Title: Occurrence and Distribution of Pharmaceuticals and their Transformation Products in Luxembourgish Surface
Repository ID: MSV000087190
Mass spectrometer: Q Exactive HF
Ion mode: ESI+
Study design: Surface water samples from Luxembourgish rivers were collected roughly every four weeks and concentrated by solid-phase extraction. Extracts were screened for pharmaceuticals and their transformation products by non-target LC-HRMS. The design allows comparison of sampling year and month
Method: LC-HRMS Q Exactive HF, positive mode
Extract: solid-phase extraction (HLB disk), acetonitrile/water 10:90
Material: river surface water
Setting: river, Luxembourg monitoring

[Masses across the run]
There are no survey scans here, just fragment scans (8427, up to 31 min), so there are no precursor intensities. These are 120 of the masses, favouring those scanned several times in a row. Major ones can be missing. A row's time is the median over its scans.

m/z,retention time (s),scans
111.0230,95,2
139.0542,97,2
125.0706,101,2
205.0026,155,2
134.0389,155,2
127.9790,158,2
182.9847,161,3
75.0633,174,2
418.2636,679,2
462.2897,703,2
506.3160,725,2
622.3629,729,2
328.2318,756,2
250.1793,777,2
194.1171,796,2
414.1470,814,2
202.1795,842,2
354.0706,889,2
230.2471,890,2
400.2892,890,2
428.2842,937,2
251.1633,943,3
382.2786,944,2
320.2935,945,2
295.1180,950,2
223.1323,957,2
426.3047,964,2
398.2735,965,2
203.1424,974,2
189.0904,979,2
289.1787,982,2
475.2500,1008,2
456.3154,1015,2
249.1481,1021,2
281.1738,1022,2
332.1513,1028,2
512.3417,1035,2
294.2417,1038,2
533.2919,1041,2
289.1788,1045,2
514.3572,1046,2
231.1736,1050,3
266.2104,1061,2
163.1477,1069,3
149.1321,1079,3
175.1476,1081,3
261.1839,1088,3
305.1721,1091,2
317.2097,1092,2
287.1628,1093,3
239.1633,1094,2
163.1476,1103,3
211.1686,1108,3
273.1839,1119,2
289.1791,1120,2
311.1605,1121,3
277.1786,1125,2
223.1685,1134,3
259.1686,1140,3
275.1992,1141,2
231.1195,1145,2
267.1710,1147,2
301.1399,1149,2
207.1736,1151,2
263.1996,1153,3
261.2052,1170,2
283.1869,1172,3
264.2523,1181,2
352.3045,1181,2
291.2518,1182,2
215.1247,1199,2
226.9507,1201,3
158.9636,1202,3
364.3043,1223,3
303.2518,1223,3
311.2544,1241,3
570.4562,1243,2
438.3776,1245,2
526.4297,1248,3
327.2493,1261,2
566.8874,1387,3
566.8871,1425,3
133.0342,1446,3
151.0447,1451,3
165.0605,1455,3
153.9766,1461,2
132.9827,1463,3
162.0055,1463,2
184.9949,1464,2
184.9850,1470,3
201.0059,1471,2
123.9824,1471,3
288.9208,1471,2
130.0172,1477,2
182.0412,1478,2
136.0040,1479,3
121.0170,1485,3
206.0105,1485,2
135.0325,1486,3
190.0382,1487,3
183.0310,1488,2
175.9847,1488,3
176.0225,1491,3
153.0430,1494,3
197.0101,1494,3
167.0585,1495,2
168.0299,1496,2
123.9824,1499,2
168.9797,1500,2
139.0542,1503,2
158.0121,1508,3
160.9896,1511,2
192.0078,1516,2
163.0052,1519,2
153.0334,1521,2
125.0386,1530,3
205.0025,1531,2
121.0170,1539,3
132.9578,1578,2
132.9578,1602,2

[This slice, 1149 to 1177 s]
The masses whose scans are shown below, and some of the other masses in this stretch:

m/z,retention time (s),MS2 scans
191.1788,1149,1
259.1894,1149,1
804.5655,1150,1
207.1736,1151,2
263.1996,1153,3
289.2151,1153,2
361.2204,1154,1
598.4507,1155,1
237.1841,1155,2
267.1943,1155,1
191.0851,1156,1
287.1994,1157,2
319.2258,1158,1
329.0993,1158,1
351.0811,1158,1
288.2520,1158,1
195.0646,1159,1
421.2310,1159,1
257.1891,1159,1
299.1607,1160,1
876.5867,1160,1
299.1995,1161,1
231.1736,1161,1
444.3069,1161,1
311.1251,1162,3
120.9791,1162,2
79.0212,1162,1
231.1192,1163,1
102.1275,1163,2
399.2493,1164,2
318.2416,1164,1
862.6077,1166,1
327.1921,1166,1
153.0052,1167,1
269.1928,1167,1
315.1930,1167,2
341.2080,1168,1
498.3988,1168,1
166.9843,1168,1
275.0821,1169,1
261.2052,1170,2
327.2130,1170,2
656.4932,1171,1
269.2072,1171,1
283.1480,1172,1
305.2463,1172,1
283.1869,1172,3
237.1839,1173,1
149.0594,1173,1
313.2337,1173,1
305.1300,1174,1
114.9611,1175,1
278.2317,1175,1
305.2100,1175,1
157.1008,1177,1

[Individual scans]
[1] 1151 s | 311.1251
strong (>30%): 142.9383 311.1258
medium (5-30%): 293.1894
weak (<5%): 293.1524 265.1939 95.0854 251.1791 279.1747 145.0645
Best ion formula, uncertain: C19H19O4+. The call may need more than this one scan.

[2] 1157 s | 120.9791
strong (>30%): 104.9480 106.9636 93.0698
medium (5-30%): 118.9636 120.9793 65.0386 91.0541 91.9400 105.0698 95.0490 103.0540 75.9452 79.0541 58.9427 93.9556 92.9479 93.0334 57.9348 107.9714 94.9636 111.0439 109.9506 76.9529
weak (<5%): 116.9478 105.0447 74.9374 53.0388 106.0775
Likely nickel adduct ion: NiC2H7O2+.

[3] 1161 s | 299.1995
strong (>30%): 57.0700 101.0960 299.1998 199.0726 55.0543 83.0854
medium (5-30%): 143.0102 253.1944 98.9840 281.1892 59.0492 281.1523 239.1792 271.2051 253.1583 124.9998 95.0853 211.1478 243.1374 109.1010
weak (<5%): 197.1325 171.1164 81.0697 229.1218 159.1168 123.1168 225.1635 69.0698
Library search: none. No confident formula. Mass differences fit H2O to 281.1892, CH2O2 to 253.1944. Fragments with one fitting formula: 109.1010 C8H13+, 95.0853 C7H11+, 83.0854 C6H11+, 59.0492 C3H7O+, 57.0700 C4H9+, 55.0543 C4H7+.

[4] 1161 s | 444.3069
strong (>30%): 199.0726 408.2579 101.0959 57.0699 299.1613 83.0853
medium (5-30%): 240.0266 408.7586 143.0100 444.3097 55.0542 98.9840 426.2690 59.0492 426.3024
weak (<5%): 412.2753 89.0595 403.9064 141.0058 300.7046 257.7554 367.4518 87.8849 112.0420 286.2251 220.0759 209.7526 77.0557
C20H47NO7P+; most likely C20H43O7P as [M+NH4]+. No structure assigned. This scan alone may not settle the call.
Peak assignments: m/z 55.0542 C4H7+; m/z 57.0699 C4H9+; m/z 59.0492 C3H7O+; m/z 83.0853 C6H11+; m/z 89.0595 C4H9O2+; m/z 98.9840 H4O4P+; m/z 101.0959 C6H13O+; m/z 143.0100 C2H8O5P+; m/z 199.0726 C6H16O5P+; m/z 299.1613 C12H28O6P+ (loss of C8H19NO); m/z 444.3097 C20H47NO7P+ (precursor)

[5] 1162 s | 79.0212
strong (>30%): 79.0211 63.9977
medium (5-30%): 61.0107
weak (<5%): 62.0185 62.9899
Best ion formula, uncertain: C2H7OS+.
Peak assignments: m/z 61.0107 C2H5S+ (loss of H2O); m/z 79.0211 C2H7OS+ (precursor)
Possible structures for C2H6OS [M+H]+ (probability): Dimethyl sulfoxide, C[S+](C)[O-] 0.41; 2-Mercaptoethanol, OCCS 0.04; none of these 0.55

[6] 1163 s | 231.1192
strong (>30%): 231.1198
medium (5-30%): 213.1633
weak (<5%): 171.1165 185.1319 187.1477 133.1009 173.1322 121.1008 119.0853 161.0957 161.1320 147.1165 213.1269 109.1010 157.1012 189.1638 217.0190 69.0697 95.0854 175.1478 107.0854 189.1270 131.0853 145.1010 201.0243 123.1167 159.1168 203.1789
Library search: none. No confident formula. Fragments with one fitting formula: 173.1322 C13H17+, 171.1165 C13H15+, 159.1168 C12H15+, 157.1012 C12H13+, 147.1165 C11H15+, 145.1010 C11H13+, 133.1009 C10H13+, 131.0853 C10H11+, 121.1008 C9H13+, 119.0853 C9H11+, 107.0854 C8H11+, 95.0854 C7H11+, 69.0697 C5H9+.

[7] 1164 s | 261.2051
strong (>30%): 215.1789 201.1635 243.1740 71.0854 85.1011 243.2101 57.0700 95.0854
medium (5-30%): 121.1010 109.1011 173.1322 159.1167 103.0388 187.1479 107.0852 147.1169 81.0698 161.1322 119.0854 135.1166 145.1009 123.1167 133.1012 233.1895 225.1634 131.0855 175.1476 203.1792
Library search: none. No confident formula. Fragments with one fitting formula: 103.0388 C4H7O3+, 85.1011 C6H13+, 71.0854 C5H11+, 57.0700 C4H9+.

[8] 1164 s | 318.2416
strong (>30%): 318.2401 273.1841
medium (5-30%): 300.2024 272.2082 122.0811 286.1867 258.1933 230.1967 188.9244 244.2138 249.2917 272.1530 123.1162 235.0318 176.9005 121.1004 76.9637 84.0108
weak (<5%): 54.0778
Best ion formula, uncertain: C20H32NO2+.
Peak assignments: m/z 121.1004 C9H13+ (loss of C11H19NO2); m/z 123.1162 C9H15+ (loss of C11H17NO2); m/z 273.1841 C18H25O2+ (loss of C2H7N); m/z 318.2401 C20H32NO2+ (precursor)

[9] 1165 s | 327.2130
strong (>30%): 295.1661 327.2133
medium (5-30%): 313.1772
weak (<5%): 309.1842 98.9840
Best ion formula, uncertain: C16H32NaO5+. Another ion of the same compound would help confirm this. Much of the strong signal is not assigned to this ion.

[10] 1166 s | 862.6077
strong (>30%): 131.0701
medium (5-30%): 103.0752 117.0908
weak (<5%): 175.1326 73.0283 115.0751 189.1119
Best ion formula, uncertain: C42H88NO16+.
Peak assignments: m/z 103.0752 C5H11O2+; m/z 117.0908 C6H13O2+; m/z 131.0701 C6H11O3+
Possible structures for C42H84O16 [M+NH4]+ (probability): CC(O)COC(C)COC(C)COC(C)COC(C)COC(C)COC(C)COC(C)COC(C)COC(C)COC(C)COC(C)COC(C)COC(C)C(=O)O (in silico) 0.08; CC(O)COC(C)COC(C)COC(C)COC(C)COC(C)COC(C)COC(C)COC(C)COC(C)COC(C)COC(C)COC(C)COCCC(=O)O 0.05; none of these 0.87

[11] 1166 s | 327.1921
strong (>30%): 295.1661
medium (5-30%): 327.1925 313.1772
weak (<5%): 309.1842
Best ion formula, uncertain: C19H28NaO3+. Another ion of the same compound would help confirm this.
Peak assignments: m/z 295.1661 C18H24NaO2+ (loss of CH4O); m/z 313.1772 C18H26NaO3+ (loss of CH2); m/z 327.1925 C19H28NaO3+ (precursor)

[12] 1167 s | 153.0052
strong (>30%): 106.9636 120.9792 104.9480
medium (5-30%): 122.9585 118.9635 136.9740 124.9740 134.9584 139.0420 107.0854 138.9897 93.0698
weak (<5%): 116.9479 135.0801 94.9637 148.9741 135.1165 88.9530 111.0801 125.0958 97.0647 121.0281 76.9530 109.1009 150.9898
Likely inorganic or metal-containing ion.

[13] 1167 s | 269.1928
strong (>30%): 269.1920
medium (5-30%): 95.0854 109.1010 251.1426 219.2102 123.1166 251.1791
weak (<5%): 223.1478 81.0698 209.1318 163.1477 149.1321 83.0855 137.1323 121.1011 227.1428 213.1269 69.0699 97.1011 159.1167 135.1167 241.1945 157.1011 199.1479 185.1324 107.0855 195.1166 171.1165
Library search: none. No confident formula. Fragments with one fitting formula: 163.1477 C12H19+, 149.1321 C11H17+, 137.1323 C10H17+, 135.1167 C10H15+, 123.1166 C9H15+, 121.1011 C9H13+, 109.1010 C8H13+, 107.0855 C8H11+, 97.1011 C7H13+, 95.0854 C7H11+, 83.0855 C6H11+, 81.0698 C6H9+, 69.0699 C5H9+.

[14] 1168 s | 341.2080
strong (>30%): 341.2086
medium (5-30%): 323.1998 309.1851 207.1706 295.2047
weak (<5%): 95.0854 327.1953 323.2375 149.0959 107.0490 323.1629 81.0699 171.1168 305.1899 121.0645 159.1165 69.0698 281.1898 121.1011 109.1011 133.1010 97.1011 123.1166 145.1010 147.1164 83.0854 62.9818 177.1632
Best ion formula, uncertain: C20H30NaO3+.

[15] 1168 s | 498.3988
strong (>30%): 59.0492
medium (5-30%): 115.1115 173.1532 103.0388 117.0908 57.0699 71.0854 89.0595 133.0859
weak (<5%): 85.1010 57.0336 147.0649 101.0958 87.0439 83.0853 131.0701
C25H56NO8+; most likely C25H52O8 as [M+NH4]+. No structure assigned. Likely class: Organooxygen compounds.
Peak assignments: m/z 57.0699 C4H9+; m/z 59.0492 C3H7O+; m/z 71.0854 C5H11+; m/z 85.1010 C6H13+; m/z 89.0595 C4H9O2+; m/z 103.0388 C4H7O3+; m/z 115.1115 C7H15O+; m/z 117.0908 C6H13O2+; m/z 133.0859 C6H13O3+; m/z 173.1532 C10H21O2+
Possible structures for C25H52O8 [M+NH4]+ (probability): CCCCOCC(C)OCC(C)OCC(C)OCC(C)OCC(C)OCC(C)OCC(C)O 0.36; CCCCOC(C)COC(C)COC(C)COC(C)COC(C)COC(C)COC(C)CO 0.07; CCC(C)OCC(C)OCC(C)OCC(C)OCC(C)OCC(C)OCC(C)OCC(C)O 0.05; CC(C)COC(C)COC(C)COC(C)COC(C)COC(C)COC(C)COC(C)CO 0.04; none of these 0.48

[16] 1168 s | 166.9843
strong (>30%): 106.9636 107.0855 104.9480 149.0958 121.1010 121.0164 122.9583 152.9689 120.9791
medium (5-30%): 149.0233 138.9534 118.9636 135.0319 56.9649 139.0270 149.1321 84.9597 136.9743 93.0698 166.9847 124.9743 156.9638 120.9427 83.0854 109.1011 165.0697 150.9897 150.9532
Likely inorganic or metal-containing ion.

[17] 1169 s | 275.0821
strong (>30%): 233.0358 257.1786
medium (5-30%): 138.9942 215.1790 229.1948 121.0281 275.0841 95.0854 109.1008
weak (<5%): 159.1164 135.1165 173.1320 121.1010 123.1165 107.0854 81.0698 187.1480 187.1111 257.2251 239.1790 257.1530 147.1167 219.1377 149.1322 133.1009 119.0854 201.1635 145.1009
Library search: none. No confident formula. Mass differences fit C3H6 to 233.0358. Fragments with one fitting formula: 109.1008 C8H13+, 95.0854 C7H11+.

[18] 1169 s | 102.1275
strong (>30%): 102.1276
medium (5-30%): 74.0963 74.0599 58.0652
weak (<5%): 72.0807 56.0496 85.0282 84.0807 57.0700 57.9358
Tentatively Triethylamine, CCN(CC)CC (C6H15N, [M+H]+). Likely class: Organonitrogen compounds.
Peak assignments: m/z 57.0700 C4H9+ (loss of C2H7N); m/z 58.0652 C3H8N+ (loss of C3H8); m/z 72.0807 C4H10N+ (loss of C2H6); m/z 74.0963 C4H12N+ (loss of C2H4); m/z 102.1276 C6H16N+ (precursor)
Possible structures for C6H15N [M+H]+ (probability): Triethylamine, CCN(CC)CC 0.55; none of these 0.45

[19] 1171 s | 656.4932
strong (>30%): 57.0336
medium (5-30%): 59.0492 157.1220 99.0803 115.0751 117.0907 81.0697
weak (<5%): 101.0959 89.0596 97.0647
C33H70NO11+; most likely C33H66O11 as [M+NH4]+. No structure assigned.
Peak assignments: m/z 57.0336 C3H5O+; m/z 59.0492 C3H7O+; m/z 81.0697 C6H9+; m/z 99.0803 C6H11O+; m/z 101.0959 C6H13O+; m/z 115.0751 C6H11O2+; m/z 117.0907 C6H13O2+; m/z 157.1220 C9H17O2+
Possible structures for C33H66O11 [M+NH4]+ (probability): C=CCOCC(C)OCC(C)OCC(C)OCC(C)OCC(C)OCC(C)OCC(C)OCC(C)OCC(C)OCC(C)O (in silico) 0.10; C=CCOC(C)COC(C)COC(C)COC(C)COC(C)COC(C)COC(C)COC(C)COC(C)COC(C)CO (in silico) 0.08; CCC(C)(C)C(=O)OCC(C)OCC(C)OCC(C)OCC(C)OCC(C)OCC(C)OCC(C)OCC(C)OCC(C)O 0.03; C=CCOCCCOCCCOCCCOCCCOCCCOCCCOCCCOCCCOCCCOCC(C)O 0.03; none of these 0.76

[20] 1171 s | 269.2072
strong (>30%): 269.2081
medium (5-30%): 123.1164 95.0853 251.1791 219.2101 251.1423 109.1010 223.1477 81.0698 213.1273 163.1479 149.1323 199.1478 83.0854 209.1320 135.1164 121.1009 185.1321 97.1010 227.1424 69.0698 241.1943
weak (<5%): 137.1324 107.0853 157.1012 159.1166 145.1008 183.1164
Best ion formula, uncertain: C14H30NaO3+. Another ion of the same compound would help confirm this.

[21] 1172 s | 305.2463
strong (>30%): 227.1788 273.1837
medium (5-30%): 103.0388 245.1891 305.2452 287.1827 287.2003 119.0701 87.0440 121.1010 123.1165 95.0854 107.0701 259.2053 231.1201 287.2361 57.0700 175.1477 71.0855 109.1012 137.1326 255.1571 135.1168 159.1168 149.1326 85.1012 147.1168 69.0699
The ion is C20H33O2+.

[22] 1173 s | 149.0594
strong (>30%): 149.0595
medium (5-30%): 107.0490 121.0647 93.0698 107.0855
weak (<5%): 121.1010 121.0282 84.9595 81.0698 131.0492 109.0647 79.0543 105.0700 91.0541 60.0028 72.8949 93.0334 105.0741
The ion is C9H9O2+.
Peak assignments: m/z 79.0543 C6H7+ (loss of C3H2O2); m/z 93.0698 C7H9+ (loss of C2O2); m/z 107.0490 C7H7O+ (loss of C2H2O); m/z 121.0282 C7H5O2+ (loss of C2H4); m/z 121.0647 C8H9O+ (loss of CO); m/z 131.0492 C9H7O+ (loss of H2O); m/z 149.0595 C9H9O2+ (precursor)

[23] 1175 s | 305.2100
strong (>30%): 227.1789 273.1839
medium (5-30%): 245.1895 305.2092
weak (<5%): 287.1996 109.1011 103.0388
The ion is C19H29O3+.
Peak assignments: m/z 227.1789 C17H23+ (loss of C2H6O3); m/z 245.1895 C17H25O+ (loss of C2H4O2); m/z 273.1839 C18H25O2+ (loss of CH4O); m/z 287.1996 C19H27O2+ (loss of H2O); m/z 305.2092 C19H29O3+ (precursor)

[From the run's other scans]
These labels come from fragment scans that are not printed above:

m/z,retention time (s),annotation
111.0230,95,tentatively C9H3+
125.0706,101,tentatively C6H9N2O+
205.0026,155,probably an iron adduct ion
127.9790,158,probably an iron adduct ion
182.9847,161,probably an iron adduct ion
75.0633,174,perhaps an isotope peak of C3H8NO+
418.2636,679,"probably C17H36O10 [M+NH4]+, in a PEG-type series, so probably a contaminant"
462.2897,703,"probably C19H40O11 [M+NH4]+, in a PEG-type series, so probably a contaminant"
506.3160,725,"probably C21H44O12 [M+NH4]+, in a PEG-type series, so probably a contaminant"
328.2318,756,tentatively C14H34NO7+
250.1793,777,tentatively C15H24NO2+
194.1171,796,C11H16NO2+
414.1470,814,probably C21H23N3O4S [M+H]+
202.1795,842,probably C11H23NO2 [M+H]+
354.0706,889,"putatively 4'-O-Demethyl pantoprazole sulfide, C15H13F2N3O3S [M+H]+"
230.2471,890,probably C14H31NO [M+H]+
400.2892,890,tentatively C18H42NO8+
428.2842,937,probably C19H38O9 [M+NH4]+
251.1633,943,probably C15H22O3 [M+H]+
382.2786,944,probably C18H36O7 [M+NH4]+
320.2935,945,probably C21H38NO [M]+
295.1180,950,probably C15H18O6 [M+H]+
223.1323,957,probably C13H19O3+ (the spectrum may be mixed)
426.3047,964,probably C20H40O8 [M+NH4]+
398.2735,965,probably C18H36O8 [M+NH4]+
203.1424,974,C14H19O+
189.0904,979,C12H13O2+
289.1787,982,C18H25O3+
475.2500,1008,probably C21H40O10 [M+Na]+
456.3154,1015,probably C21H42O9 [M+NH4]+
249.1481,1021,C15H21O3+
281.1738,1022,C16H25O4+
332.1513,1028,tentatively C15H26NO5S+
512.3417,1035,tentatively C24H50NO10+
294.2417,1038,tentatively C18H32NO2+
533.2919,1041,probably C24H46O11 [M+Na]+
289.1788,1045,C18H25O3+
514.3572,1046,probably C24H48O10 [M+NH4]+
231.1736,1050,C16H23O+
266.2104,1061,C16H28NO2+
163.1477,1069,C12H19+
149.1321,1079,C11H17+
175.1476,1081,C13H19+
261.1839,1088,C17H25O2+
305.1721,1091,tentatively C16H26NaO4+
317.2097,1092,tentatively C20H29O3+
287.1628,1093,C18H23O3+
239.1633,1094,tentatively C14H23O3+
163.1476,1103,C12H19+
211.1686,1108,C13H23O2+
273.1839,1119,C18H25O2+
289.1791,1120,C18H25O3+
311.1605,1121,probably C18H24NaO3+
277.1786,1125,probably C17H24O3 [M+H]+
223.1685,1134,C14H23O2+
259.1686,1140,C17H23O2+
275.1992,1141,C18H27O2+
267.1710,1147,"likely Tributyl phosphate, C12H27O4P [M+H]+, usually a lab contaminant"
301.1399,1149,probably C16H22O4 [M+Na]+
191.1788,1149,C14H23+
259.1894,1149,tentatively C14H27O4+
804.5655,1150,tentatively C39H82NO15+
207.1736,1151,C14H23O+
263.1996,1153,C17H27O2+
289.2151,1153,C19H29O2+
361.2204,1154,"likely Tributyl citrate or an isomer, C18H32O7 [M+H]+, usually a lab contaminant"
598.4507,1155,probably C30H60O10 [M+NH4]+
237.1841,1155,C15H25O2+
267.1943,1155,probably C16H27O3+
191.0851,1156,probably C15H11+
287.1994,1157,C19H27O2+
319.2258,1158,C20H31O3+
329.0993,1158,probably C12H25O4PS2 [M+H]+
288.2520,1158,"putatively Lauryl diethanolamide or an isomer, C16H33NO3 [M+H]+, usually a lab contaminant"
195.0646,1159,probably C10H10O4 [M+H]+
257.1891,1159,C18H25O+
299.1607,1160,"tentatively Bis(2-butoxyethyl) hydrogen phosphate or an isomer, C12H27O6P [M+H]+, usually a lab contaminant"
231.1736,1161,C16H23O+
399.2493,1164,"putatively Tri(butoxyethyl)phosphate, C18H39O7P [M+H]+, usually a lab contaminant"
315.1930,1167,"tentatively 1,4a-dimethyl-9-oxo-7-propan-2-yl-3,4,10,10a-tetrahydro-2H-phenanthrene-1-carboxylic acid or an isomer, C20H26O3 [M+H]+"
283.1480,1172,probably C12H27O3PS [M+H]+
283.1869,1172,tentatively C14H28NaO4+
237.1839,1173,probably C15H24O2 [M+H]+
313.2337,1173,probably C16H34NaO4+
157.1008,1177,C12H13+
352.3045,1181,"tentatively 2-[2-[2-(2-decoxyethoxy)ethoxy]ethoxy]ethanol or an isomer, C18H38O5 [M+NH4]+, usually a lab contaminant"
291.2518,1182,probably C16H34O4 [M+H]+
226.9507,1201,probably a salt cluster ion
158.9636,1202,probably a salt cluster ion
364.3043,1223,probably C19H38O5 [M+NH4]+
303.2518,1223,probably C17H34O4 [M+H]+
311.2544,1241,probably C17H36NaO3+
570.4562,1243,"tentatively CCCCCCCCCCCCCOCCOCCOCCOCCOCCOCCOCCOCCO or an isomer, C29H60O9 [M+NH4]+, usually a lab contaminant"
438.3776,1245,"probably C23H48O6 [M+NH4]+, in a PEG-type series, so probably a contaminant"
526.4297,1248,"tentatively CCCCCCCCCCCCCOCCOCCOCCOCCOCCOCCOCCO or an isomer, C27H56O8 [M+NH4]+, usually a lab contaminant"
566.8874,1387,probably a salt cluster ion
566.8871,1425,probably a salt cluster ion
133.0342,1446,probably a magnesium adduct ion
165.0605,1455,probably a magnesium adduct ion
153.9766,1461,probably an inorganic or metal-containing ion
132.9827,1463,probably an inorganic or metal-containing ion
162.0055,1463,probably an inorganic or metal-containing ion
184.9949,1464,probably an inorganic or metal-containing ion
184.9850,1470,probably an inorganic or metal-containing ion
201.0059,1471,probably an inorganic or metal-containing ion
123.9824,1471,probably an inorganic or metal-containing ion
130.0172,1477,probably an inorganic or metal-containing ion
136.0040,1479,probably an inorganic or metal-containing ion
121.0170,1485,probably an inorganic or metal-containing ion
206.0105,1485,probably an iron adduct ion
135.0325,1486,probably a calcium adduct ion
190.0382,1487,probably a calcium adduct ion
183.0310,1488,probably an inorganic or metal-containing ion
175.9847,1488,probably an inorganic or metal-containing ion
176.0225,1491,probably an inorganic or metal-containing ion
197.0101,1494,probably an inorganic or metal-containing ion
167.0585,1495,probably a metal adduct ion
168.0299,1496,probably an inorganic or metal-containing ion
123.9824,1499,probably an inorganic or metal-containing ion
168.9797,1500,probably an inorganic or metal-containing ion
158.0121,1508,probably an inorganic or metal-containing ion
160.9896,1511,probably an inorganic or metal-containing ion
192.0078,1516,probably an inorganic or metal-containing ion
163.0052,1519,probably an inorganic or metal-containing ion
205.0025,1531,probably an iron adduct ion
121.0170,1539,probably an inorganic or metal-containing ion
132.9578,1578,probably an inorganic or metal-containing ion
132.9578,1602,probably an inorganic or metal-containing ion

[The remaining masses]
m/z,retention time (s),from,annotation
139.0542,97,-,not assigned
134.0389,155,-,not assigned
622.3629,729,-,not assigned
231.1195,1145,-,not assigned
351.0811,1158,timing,probably [M+Na]+ of the molecule that gives 329.0993 (C12H25O4PS2)
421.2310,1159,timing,"probably [M+Na]+ of the molecule that gives 399.2493 (putatively Tri(butoxyethyl)phosphate), usually a lab contaminant"
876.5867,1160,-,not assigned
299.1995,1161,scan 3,not assigned
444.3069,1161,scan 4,probably C20H43O7P [M+NH4]+
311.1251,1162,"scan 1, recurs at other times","tentatively C19H19O4+ (perhaps background, or a peak's tail)"
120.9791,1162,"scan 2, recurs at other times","probably a nickel adduct ion (perhaps background, or a peak's tail)"
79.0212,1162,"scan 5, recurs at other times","tentatively C2H7OS+ (perhaps background, or a peak's tail)"
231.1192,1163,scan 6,not assigned
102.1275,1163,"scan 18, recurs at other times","tentatively Triethylamine, C6H15N [M+H]+, usually a lab contaminant (perhaps background, or a peak's tail)"
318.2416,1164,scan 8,tentatively C20H32NO2+
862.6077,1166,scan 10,tentatively C42H88NO16+
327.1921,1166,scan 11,tentatively C19H28NaO3+
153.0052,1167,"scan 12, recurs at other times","probably an inorganic or metal-containing ion (perhaps background, or a peak's tail)"
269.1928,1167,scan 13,not assigned
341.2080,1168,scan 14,tentatively C20H30NaO3+
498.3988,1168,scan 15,"probably C25H52O8 [M+NH4]+, in a PEG-type series, so probably a contaminant"
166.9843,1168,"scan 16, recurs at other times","probably an inorganic or metal-containing ion (perhaps background, or a peak's tail)"
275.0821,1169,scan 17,not assigned
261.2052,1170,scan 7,not assigned
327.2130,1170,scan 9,tentatively C16H32NaO5+ (the spectrum may be mixed)
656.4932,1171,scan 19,probably C33H66O11 [M+NH4]+
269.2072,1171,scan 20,tentatively C14H30NaO3+
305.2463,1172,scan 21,probably C20H33O2+
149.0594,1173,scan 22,C9H9O2+
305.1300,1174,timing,probably [M+Na]+ of the molecule that gives 283.1480 (C12H27O3PS)
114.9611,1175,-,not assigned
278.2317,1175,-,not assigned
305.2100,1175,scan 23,C19H29O3+
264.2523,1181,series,"probably a PEG-type polymer or detergent, one of a series 44.026 Da apart in neutral mass"
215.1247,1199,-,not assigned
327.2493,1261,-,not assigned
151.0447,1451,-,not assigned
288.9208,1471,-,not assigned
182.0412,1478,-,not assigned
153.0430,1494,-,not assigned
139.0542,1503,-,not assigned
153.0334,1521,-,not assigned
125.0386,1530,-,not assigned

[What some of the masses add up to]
- At 1158 s, 2 masses probably come from one molecule, C12H25O4PS2: 329.0993 [M+H]+ and 351.0811 [M+Na]+.
- At 1164 s, 2 masses probably come from one molecule, putatively Tri(butoxyethyl)phosphate (C18H39O7P), usually a lab contaminant: 399.2493 [M+H]+ and 421.2310 [M+Na]+.
- At 1172 s, 2 masses probably come from one molecule, C12H27O3PS: 283.1480 [M+H]+ and 305.1300 [M+Na]+.